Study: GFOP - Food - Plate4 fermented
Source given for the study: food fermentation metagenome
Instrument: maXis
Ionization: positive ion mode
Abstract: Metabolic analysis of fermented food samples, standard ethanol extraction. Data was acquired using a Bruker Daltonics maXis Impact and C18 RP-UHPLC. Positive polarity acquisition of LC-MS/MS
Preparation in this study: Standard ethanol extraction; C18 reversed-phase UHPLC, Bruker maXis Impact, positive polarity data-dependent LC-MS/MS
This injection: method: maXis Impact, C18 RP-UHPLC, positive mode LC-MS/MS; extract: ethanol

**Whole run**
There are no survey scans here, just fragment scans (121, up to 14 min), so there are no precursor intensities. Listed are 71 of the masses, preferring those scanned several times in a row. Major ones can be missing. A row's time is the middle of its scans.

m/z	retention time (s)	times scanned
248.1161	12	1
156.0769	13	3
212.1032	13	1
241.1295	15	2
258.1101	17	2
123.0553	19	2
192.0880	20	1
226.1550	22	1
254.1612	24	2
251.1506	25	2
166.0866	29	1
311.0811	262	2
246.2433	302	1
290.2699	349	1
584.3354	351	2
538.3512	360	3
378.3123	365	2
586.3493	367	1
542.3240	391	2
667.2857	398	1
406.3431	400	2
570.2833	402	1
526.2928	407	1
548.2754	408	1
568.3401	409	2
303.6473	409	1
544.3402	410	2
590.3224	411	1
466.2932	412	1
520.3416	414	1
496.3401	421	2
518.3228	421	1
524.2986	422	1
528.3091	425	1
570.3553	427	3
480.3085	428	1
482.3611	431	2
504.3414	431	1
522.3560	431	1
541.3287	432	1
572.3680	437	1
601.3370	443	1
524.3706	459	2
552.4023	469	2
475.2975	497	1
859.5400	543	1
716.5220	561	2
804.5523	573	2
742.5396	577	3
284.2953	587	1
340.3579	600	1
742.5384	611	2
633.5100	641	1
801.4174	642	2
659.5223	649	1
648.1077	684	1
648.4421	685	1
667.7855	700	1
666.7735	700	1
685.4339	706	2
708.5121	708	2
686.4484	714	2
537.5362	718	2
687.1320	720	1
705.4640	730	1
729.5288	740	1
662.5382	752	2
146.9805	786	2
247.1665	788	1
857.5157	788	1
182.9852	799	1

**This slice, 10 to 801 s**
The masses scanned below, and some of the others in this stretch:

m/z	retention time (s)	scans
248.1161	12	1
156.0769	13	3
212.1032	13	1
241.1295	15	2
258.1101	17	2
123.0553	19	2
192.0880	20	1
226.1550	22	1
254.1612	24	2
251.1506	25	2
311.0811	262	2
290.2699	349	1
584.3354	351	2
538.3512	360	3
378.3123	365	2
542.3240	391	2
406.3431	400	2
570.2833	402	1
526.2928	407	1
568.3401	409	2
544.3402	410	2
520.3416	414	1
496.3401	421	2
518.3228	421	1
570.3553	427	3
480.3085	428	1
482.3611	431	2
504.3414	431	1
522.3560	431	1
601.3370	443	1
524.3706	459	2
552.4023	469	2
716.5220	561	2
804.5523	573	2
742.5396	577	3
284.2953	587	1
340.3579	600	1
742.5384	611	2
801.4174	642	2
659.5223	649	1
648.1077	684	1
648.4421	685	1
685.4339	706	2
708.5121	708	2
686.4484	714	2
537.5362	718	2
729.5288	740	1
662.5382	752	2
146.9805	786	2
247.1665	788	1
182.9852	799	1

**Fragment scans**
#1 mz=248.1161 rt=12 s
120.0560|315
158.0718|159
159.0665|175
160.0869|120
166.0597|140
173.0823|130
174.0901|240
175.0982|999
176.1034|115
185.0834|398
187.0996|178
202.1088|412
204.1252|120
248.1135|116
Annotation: Small ions: 160.0869 C9H10N3+, 158.0718 C9H8N3+, 120.0560 C6H6N3+.

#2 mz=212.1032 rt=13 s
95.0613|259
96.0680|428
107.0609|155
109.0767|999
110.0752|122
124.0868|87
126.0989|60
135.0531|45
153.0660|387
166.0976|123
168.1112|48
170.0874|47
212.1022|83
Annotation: Mass differences fit CH2O2 to 166.0976. Assigned product ions: 166.0976 C8H12N3O+, 153.0660 C7H9N2O2+, 124.0868 C6H10N3+, 109.0767 C6H9N2+, 107.0609 C6H7N2+, 95.0613 C5H7N2+. [M+H]+ of C9H13N3O3, probably N-Acetyl-3-methylhistidine, CC(=O)NC(Cc1cncn1C)C(=O)O. Likely class: Carboxylic acids and derivatives.
Chance of each structure for C9H13N3O3 [M+H]+:
N-Acetyl-3-methylhistidine, CC(=O)NC(Cc1cncn1C)C(=O)O: 0.79
not listed: 0.21

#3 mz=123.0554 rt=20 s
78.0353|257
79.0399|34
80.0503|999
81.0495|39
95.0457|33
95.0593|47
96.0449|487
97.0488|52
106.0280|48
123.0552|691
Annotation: Mass differences fit HCN to 96.0449, HNCO to 80.0503. Tentatively Nicotinamide, NC(=O)c1cccnc1 (C6H6N2O, [M+H]+). The call may need more than this one scan.
Chance of each structure for C6H6N2O [M+H]+:
Nicotinamide, NC(=O)c1cccnc1: 0.66
not listed: 0.34

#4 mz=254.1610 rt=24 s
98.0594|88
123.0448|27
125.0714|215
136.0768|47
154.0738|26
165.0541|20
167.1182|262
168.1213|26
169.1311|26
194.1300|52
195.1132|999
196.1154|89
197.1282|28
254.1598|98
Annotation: Tentatively Verpacamide A, NC(N)=NCCCC1NC(=O)C2CCCN2C1=O or a related isomer (C11H19N5O2, [M+H]+).

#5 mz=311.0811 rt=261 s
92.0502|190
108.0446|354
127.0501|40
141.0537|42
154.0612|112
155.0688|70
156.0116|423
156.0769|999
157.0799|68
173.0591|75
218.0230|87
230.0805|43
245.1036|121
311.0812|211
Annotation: Fragments: 156.0769 C6H10N3O2+, 156.0116 C6H6NO2S+, 108.0446 C6H6NO+, 92.0502 C6H6N+. [M+H]+ of C12H14N4O4S, probably Sulfadimethoxine, COc1cc(NS(=O)(=O)c2ccc(N)cc2)nc(OC)n1.
Chance of each structure for C12H14N4O4S [M+H]+:
Sulfadimethoxine, COc1cc(NS(=O)(=O)c2ccc(N)cc2)nc(OC)n1: 0.79
sulphamoprine, COc1cc(OC)nc(NS(=O)(=O)c2ccc(N)cc2)n1: 0.09
Sulfadoxine, COc1ncnc(NS(=O)(=O)c2ccc(N)cc2)c1OC: 0.05
not listed: 0.07

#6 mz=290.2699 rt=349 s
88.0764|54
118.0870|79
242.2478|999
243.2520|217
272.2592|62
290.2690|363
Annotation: Ion C16H36NO3+, likely [M+H]+ of C16H35NO3; structure open.
Chance of each structure for C16H35NO3 [M+H]+:
N,N-bis(2-hydroxyethyl)dodecan-1-amine oxide, CCCCCCCCCCCC[N+]([O-])(CCO)CCO: 0.46
not listed: 0.54

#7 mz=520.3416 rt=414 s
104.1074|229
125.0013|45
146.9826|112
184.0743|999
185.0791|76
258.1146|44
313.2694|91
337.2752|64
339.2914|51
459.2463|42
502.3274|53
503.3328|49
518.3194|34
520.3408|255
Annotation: Tentatively the lipid LPC 18:2 (C26H50NO7P, [M+H]+).

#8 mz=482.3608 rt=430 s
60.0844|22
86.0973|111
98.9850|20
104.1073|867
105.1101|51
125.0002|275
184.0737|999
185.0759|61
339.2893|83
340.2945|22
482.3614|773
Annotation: Diagnostic: 184.0737 phosphocholine head group, 104.1073 choline. Lipid LPC O-16:0 (C24H52NO6P, [M+H]+), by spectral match.

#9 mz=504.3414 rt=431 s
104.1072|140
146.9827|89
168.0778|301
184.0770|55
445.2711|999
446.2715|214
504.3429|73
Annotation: Elutes with scan 8, and together they fit one molecule, C24H52NO6P, as [M+H]+ there and [M+Na]+ here. Fragments: 445.2711 C21H43NaO6P+, 146.9827 C2H5NaO4P+, 104.1072 C5H14NO+. Tentatively the lipid LPC O-16:0 (C24H52NO6P, [M+Na]+).

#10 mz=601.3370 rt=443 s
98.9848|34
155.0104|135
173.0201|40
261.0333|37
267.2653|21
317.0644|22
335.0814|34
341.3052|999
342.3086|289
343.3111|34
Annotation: Probably LPI 18:0, C27H53O12P, as [M+H]+.

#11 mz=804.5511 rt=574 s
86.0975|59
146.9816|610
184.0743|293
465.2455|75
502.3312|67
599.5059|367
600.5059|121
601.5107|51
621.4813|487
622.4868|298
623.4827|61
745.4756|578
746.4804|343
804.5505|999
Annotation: Assigned ions: 599.5059 C39H67O4+, 502.3312 C26H49NO6P+, 146.9816 C2H5NaO4P+. Tentatively the lipid PC 36:4 (C44H80NO8P, [M+Na]+).

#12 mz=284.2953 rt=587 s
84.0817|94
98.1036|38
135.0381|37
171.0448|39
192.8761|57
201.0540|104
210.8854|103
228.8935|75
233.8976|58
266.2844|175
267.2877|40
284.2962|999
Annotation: Mass differences fit H2O to 266.2844. Assigned ions: 266.2844 C18H36N+, 84.0817 C5H10N+. Ion C18H38NO+, likely [M+H]+ of C18H37NO; structure open.

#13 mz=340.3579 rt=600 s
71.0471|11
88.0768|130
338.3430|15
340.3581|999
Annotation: Ion C22H46NO+, likely [M+H]+ of C22H45NO; structure open. A better scan would help confirm this.
Chance of each structure for C22H45NO [M+H]+:
4-octadecylmorpholine, CCCCCCCCCCCCCCCCCCN1CCOCC1: 0.13
N-octadecylbutanamide, CCCCCCCCCCCCCCCCCCNC(=O)CCC: 0.03
not listed: 0.84

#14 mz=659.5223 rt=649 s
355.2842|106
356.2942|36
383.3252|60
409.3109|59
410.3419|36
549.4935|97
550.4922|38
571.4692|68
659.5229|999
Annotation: Tentative composition C39H72NaO6+.

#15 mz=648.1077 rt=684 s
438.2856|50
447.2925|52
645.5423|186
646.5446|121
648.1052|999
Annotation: Reads as inorganic or metal-containing ion.

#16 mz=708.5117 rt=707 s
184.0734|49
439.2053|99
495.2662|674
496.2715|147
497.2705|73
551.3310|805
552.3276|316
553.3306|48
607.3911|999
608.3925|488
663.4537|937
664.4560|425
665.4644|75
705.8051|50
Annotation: Mass differences fit C2H7N to 663.4537. Formula candidates: C44H71NO4P+ 0.11.

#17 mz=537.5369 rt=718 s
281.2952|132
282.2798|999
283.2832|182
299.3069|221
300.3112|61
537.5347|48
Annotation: Fragment formulas: 299.3069 C18H39N2O+, 282.2798 C18H36NO+, 281.2952 C18H37N2+. Tentatively N-[2-(hexadecanoylamino)ethyl]hexadecanamide, CCCCCCCCCCCCCCCC(=O)NCCNC(=O)CCCCCCCCCCCCCCC or a related isomer (C34H68N2O2, [M+H]+).

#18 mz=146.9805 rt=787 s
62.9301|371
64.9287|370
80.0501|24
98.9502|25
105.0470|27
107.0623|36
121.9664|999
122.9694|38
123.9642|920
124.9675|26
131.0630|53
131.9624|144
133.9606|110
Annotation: Reads as inorganic or metal-containing ion.

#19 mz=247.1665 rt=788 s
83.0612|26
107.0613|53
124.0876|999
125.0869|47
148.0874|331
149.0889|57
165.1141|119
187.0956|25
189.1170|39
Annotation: Tentative composition C12H19N6+.

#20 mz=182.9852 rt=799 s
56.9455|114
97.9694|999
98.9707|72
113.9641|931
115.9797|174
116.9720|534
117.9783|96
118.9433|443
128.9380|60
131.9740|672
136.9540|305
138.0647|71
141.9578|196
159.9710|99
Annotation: Reads as inorganic or metal-containing ion.

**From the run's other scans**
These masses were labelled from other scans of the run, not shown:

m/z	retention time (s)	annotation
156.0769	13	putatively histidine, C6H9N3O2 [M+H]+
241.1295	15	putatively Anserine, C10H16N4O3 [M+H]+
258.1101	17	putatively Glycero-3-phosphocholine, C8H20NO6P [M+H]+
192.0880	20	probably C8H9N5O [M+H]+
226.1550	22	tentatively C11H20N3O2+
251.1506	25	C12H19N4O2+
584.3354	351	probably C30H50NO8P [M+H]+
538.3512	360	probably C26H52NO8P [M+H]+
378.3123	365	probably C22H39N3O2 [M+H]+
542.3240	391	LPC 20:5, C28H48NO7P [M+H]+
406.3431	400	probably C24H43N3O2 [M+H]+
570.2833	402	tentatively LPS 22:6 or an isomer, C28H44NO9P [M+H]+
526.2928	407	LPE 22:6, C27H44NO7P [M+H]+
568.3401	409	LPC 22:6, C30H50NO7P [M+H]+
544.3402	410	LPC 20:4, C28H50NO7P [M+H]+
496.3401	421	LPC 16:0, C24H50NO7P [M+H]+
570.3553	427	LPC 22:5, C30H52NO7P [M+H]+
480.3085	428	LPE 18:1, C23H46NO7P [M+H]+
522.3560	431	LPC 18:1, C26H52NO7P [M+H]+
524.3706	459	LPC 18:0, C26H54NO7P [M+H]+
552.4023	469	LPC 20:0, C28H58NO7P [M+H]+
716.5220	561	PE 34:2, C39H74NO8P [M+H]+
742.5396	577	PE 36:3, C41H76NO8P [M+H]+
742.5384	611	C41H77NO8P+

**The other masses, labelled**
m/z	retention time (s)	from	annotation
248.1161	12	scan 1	unknown
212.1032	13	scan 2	likely N-Acetyl-3-methylhistidine, C9H13N3O3 [M+H]+
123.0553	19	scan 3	tentatively Nicotinamide, C6H6N2O [M+H]+
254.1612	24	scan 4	tentatively Verpacamide A or an isomer, C11H19N5O2 [M+H]+
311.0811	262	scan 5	likely Sulfadimethoxine, C12H14N4O4S [M+H]+, often an added standard
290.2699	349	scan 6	probably C16H35NO3 [M+H]+
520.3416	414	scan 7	tentatively LPC 18:2, C26H50NO7P [M+H]+
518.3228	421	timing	probably [M+Na]+ of the molecule that gives 496.3401 (LPC 16:0)
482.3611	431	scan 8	putatively LPC O-16:0, C24H52NO6P [M+H]+
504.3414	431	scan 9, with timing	probably [M+Na]+ of the molecule that gives 482.3611 (putatively LPC O-16:0)
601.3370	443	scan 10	likely LPI 18:0, C27H53O12P [M+H]+
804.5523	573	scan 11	tentatively PC 36:4, C44H80NO8P [M+Na]+
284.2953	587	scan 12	probably C18H37NO [M+H]+
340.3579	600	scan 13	probably C22H45NO [M+H]+
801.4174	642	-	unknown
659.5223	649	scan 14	tentatively C39H72NaO6+
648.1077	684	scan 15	probably an inorganic or metal-containing ion
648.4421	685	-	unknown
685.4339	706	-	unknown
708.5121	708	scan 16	unknown
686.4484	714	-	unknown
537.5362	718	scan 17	tentatively N-[2-(hexadecanoylamino)ethyl]hexadecanamide or an isomer, C34H68N2O2 [M+H]+, usually a lab contaminant
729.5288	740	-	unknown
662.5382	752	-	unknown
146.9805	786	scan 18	probably an inorganic or metal-containing ion
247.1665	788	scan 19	tentatively C12H19N6+
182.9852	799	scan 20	probably an inorganic or metal-containing ion

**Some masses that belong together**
- At 421 s, 2 masses probably come from one molecule, LPC 16:0 (C24H50NO7P): 496.3401 [M+H]+ and 518.3228 [M+Na]+.
- At 431 s, 2 masses probably come from one molecule, putatively LPC O-16:0 (C24H52NO6P): 482.3611 [M+H]+ and 504.3414 [M+Na]+.